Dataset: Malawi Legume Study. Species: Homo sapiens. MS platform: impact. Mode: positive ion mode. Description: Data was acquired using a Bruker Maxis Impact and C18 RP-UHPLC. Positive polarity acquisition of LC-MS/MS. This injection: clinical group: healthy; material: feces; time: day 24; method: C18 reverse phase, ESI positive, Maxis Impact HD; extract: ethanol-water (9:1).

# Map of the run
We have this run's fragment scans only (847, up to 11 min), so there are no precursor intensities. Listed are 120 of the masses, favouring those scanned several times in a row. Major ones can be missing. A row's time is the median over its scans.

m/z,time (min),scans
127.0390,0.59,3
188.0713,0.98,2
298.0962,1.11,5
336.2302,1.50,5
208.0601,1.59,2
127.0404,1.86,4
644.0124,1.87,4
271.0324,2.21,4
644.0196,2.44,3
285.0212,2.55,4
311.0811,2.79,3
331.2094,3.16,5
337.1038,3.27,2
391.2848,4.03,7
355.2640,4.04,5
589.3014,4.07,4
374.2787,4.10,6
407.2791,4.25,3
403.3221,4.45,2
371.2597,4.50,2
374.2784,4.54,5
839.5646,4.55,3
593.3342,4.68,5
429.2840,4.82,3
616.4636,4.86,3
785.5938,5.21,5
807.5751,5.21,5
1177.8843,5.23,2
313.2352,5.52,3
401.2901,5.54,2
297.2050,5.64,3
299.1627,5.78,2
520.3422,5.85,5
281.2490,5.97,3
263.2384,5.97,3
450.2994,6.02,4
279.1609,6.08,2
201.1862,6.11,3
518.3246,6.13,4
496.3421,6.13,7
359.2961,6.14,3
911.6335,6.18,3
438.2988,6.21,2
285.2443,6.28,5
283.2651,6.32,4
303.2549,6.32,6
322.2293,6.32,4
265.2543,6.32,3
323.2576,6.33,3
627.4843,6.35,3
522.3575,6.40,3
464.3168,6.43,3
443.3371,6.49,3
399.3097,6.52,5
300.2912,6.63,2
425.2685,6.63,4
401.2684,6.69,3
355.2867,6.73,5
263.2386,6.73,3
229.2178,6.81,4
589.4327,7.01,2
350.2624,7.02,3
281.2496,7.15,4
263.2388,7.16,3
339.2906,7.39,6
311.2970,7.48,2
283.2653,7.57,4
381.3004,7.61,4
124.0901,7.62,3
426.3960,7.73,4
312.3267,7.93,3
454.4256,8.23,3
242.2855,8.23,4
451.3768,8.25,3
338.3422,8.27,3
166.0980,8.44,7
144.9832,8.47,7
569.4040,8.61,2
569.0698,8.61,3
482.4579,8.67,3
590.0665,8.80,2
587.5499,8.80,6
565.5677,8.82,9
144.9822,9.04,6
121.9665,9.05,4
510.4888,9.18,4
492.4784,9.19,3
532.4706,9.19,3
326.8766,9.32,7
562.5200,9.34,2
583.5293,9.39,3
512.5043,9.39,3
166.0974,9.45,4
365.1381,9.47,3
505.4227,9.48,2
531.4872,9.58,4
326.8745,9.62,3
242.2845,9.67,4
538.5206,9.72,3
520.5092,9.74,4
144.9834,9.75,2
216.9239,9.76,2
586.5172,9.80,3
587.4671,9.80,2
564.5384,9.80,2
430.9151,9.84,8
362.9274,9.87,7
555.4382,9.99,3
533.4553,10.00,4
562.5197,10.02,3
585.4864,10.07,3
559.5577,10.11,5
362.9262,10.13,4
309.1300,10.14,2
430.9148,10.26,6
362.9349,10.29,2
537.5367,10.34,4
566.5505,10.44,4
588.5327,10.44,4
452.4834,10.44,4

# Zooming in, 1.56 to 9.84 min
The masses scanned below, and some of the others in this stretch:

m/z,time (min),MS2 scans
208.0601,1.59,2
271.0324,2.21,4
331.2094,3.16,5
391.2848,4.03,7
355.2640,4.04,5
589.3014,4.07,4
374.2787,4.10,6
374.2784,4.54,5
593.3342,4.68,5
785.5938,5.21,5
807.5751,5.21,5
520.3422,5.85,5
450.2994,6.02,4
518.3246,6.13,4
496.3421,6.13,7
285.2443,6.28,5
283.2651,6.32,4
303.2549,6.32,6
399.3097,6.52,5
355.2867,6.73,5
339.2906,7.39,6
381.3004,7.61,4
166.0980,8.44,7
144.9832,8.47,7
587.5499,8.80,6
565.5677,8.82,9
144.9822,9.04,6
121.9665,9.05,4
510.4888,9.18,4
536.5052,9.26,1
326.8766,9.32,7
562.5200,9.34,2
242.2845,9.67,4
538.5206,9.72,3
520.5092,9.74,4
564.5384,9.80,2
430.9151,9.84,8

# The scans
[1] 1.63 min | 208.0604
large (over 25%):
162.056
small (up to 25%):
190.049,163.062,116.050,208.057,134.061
Likely formula C10H9NO4 ([M+H]+, ion C10H10NO4+).
Structure candidates for C10H9NO4 [M+H]+, most likely first: 2-(6-hydroxy-2-oxo-1,3-dihydroindol-3-yl)acetic acid, O=C(O)CC1C(=O)Nc2cc(O)ccc21: 8% | 2-(7-hydroxy-2-oxo-1,3-dihydroindol-3-yl)acetic acid, O=C(O)CC1C(=O)Nc2c(O)cccc21: 7% | 2-(5-hydroxy-2-oxo-1,3-dihydroindol-3-yl)acetic acid, O=C(O)CC1C(=O)Nc2ccc(O)cc21 (in silico): 5% | none of these: 80%
Peak assignments: 116.050 C8H6N+ (loss of C2H4O4) | 134.061 C8H8NO+ (loss of C2H2O3) | 162.056 C9H8NO2+ (loss of CH2O2) | 190.049 C10H8NO3+ (loss of H2O)

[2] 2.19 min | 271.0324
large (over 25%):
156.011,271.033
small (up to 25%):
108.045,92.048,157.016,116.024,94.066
sulfamethizole, C9H10N4O2S2, [M+H]+, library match (level 2). SMILES Cc1nnc(NS(=O)(=O)c2ccc(N)cc2)s1.
Peak assignments: 108.045 C6H6NO+ | 156.011 C6H6NO2S+ | 271.033 precursor

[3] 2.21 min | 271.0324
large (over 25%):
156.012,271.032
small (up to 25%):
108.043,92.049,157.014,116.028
[M+H]+, C9H10N4O2S2, Cc1nnc(NS(=O)(=O)c2ccc(N)cc2)s1, sulfamethizole [level 2].
Peak assignments: 92.049 C6H6N+ | 116.028 C3H6N3S+ | 156.012 C6H6NO2S+ | 271.032 precursor

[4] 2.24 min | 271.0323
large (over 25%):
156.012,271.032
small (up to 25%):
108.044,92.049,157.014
Neutral formula C9H10N4O2S2 ([M+H]+); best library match sulfamethizole, SMILES Cc1nnc(NS(=O)(=O)c2ccc(N)cc2)s1. (Benzene and substituted derivatives).
Peak assignments: 92.049 C6H6N+ | 108.044 C6H6NO+ | 156.012 C6H6NO2S+ | 271.032 precursor

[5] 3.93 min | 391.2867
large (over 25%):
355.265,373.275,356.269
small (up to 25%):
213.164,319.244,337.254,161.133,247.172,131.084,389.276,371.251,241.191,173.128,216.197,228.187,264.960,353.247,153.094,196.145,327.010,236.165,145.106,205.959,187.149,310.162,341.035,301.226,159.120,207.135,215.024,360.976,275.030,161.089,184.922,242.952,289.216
The ion is C24H39O4+. Likely class: Steroids and steroid derivatives.
Peak assignments: 161.133 C12H17+ | 187.149 C14H19+ | 213.164 C16H21+ | 289.216 C19H29O2+ | 319.244 C24H31+ | 337.254 C24H33O+ (loss of 3 H2O) | 355.265 C24H35O2+ (loss of 2 H2O) | 373.275 C24H37O3+ (loss of H2O)

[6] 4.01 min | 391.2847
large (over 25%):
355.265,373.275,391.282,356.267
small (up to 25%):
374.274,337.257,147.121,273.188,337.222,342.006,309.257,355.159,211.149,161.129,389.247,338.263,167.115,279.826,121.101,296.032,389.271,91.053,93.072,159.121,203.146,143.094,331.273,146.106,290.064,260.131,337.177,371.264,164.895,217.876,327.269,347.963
The ion is C24H39O4+. Likely class: Steroids and steroid derivatives.
Peak assignments: 91.053 C7H7+ | 121.101 C9H13+ | 211.149 C16H19+ | 309.257 C23H33+ | 327.269 C23H35O+ (loss of CH2O2 + H2O) | 355.265 C24H35O2+ (loss of 2 H2O) | 373.275 C24H37O3+ (loss of H2O) | 391.282 precursor

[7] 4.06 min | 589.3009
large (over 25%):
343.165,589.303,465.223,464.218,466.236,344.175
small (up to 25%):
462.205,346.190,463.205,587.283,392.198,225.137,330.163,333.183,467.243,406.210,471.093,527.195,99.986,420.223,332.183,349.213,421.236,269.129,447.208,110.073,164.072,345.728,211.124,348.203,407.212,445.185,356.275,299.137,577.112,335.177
Likely formula C33H40N4O6 ([M+H]+, ion C33H41N4O6+). Likely class: Tetrapyrroles and derivatives.
Structure candidates for C33H40N4O6 [M+H]+, most likely first: C=CC1=C(C)C(CC2=NC(=Cc3[nH]c(CC4NC(=O)C(C)=C4CC)c(C)c3CCC(=O)O)C(CCC(=O)O)=C2C)NC1=O: 50% | none of these: 50%
Peak assignments: 164.072 C9H10NO2+ | 211.124 C14H15N2+ | 269.129 C16H17N2O2+ | 330.163 C21H20N3O+ | 332.183 C14H26N3O6+ | 343.165 C19H23N2O4+ | 344.175 C22H22N3O+ | 349.213 C19H29N2O4+ | 392.198 C23H26N3O3+ | 407.212 C28H27N2O+ | 445.185 C25H25N4O4+ | 447.208 C30H27N2O2+ | 463.205 C30H27N2O3+ | 464.218 C26H30N3O5+ | 589.303 precursor

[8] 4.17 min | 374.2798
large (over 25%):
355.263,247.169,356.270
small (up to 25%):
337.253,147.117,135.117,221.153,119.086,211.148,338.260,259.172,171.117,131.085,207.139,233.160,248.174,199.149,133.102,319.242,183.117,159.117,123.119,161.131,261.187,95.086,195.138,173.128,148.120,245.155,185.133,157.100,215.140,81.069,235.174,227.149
The ion is best explained as C22H36N3O2+.
Peak assignments: 81.069 C6H9+ | 95.086 C7H11+ | 119.086 C9H11+ | 131.085 C10H11+ | 133.102 C10H13+ | 135.117 C10H15+ | 147.117 C11H15+ | 157.100 C12H13+ | 159.117 C12H15+ | 171.117 C13H15+ | 173.128 C8H17N2O2+ | 183.117 C14H15+ | 185.133 C14H17+ | 195.138 C12H19O2+ | 199.149 C15H19+ | 207.139 C13H19O2+ | 211.148 C16H19+ | 221.153 C14H21O2+ | 245.155 C16H21O2+ | 247.169 C16H23O2+ | 259.172 C17H23O2+ | 261.187 C17H25O2+ | 338.260 C22H32N3+ (loss of 2 H2O) | 356.270 C22H34N3O+ (loss of H2O)

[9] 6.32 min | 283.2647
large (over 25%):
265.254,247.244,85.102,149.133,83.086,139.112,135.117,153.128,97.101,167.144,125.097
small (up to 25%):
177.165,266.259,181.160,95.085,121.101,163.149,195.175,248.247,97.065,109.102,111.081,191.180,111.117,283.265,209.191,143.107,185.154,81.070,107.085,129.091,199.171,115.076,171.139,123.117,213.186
The ion is C18H35O2+.
Peak assignments: 81.070 C6H9+ | 83.086 C6H11+ | 85.102 C6H13+ | 95.085 C7H11+ | 97.065 C6H9O+ | 97.101 C7H13+ | 107.085 C8H11+ | 109.102 C8H13+ | 111.081 C7H11O+ | 111.117 C8H15+ | 115.076 C6H11O2+ | 121.101 C9H13+ | 123.117 C9H15+ | 125.097 C8H13O+ | 129.091 C7H13O2+ | 135.117 C10H15+ | 139.112 C9H15O+ | 143.107 C8H15O2+ | 149.133 C11H17+ | 153.128 C10H17O+ | 167.144 C11H19O+ | 171.139 C10H19O2+ | 181.160 C12H21O+ | 185.154 C11H21O2+ (loss of C7H14) | 195.175 C13H23O+ (loss of C5H12O) | 199.171 C12H23O2+ (loss of C6H12) | 209.191 C14H25O+ (loss of C4H10O) | 213.186 C13H25O2+ (loss of C5H10) | 247.244 C18H31+ (loss of 2 H2O) | 265.254 C18H33O+ (loss of H2O) | 283.265 precursor

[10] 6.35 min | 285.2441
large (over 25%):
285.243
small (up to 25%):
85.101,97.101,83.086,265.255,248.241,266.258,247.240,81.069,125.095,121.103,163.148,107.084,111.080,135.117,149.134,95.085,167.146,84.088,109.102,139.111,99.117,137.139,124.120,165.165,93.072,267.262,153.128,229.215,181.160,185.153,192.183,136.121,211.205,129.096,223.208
The ion is C17H33O3+.
Peak assignments: 81.069 C6H9+ | 83.086 C6H11+ | 85.101 C6H13+ | 95.085 C7H11+ | 97.101 C7H13+ | 99.117 C7H15+ | 107.084 C8H11+ | 109.102 C8H13+ | 111.080 C7H11O+ | 125.095 C8H13O+ | 135.117 C10H15+ | 139.111 C9H15O+ | 149.134 C11H17+ | 153.128 C10H17O+ | 165.165 C12H21+ | 181.160 C12H21O+ | 185.153 C11H21O2+ | 211.205 C14H27O+ (loss of C3H6O2) | 223.208 C15H27O+ (loss of C2H6O2) | 229.215 C14H29O2+ (loss of C3H4O) | 285.243 precursor

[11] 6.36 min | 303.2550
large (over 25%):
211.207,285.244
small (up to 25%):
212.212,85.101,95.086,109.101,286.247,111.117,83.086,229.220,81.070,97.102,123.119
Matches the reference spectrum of MG 14:0: C17H34O4, ion [M+H]+. (monoacylglycerol).
Peak assignments: 81.070 C6H9+ | 83.086 C6H11+ | 85.101 C6H13+ | 95.086 C7H11+ | 97.102 C7H13+ | 109.101 C8H13+ | 111.117 C8H15+ | 211.207 C14H27O+ (loss of C3H8O3) | 285.244 C17H33O3+ (loss of H2O)

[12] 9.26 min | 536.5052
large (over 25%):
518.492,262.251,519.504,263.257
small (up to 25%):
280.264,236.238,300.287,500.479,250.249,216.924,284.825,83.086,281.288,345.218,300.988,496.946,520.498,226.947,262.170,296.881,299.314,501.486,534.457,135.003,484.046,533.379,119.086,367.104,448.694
Likely formula C34H65NO3 ([M+H]+, ion C34H66NO3+). Likely class: Sphingolipids.
Peak assignments: 83.086 C6H11+ | 119.086 C9H11+ | 236.238 C16H30N+ | 262.251 C18H32N+ | 280.264 C18H34NO+ | 518.492 C34H64NO2+ (loss of H2O)

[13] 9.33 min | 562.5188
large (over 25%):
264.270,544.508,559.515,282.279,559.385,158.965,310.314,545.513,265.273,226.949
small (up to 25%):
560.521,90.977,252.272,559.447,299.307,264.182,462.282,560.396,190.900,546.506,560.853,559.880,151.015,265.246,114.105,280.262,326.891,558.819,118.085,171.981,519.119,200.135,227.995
The fragments point to ceramide: Cer 18:1;O2/18:2, C36H67NO3, [M+H]+. Double-bond positions are not determined.
Peak assignments: 118.085 C5H12NO2+ | 264.270 C18H34N+ | 280.262 C18H34NO+ | 282.279 C18H36NO+ | 544.508 C36H66NO2+ (loss of H2O)

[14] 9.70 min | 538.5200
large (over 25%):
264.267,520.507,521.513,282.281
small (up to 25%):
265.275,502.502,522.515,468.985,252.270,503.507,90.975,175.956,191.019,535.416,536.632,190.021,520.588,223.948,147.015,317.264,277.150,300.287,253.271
The fragments point to ceramide: Cer 18:1;O2/16:0, C34H67NO3, [M+H]+.
Peak assignments: 252.270 C17H34N+ | 264.267 C18H34N+ | 282.281 C18H36NO+ | 502.502 C34H64NO+ (loss of 2 H2O) | 520.507 C34H66NO2+ (loss of H2O)

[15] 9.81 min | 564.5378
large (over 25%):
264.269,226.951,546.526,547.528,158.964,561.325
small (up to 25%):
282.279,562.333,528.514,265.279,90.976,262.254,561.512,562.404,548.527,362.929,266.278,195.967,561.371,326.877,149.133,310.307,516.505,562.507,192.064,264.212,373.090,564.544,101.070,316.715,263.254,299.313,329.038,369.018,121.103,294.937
The fragments point to ceramide: Cer 18:1;O2/18:1, C36H69NO3, [M+H]+. Double-bond positions are not determined.
Peak assignments: 149.133 C11H17+ | 262.254 C18H32N+ | 264.269 C18H34N+ | 282.279 C18H36NO+ | 528.514 C36H66NO+ (loss of 2 H2O) | 546.526 C36H68NO2+ (loss of H2O)

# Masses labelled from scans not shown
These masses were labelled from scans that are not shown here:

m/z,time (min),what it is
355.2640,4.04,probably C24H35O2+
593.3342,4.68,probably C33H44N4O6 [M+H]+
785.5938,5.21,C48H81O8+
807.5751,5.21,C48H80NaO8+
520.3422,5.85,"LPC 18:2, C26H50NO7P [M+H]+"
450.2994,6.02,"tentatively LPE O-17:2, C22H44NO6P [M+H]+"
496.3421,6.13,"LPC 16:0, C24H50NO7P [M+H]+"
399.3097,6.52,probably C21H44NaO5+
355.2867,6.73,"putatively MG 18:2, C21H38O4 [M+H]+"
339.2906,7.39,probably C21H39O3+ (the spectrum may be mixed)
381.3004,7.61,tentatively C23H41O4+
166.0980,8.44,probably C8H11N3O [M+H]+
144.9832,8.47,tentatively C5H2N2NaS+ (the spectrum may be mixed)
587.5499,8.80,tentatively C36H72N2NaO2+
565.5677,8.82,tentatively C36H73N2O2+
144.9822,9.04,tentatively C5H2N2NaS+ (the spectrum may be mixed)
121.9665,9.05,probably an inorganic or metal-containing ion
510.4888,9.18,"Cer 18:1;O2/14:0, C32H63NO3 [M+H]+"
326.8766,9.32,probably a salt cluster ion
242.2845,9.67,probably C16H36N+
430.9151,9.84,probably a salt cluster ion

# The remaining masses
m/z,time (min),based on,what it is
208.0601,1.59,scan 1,probably C10H9NO4 [M+H]+
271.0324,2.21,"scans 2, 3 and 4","putatively sulfamethizole, C9H10N4O2S2 [M+H]+, often an added standard"
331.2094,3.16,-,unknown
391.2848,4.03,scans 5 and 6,C24H39O4+
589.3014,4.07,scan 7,probably C33H40N4O6 [M+H]+
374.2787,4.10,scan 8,C22H36N3O2+
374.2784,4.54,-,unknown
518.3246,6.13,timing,probably [M+Na]+ of the molecule that gives 496.3421 (LPC 16:0)
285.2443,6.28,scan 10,C17H33O3+
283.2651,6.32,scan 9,C18H35O2+
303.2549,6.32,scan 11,"putatively MG 14:0, C17H34O4 [M+H]+"
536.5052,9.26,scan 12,probably C34H65NO3 [M+H]+
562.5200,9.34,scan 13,"Cer 18:1;O2/18:2, C36H67NO3 [M+H]+"
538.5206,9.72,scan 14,"Cer 18:1;O2/16:0, C34H67NO3 [M+H]+"
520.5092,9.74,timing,probably [M+H-H2O]+ of the molecule that gives 538.5206 (Cer 18:1;O2/16:0)
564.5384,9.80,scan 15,"Cer 18:1;O2/18:1, C36H69NO3 [M+H]+"

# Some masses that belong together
- At 6.13 min, 2 masses probably come from one molecule, LPC 16:0 (C24H50NO7P): 496.3421 [M+H]+ and 518.3246 [M+Na]+.
- At 9.72 min, 2 masses probably come from one molecule, Cer 18:1;O2/16:0 (C34H67NO3): 538.5206 [M+H]+ and 520.5092 [M+H-H2O]+.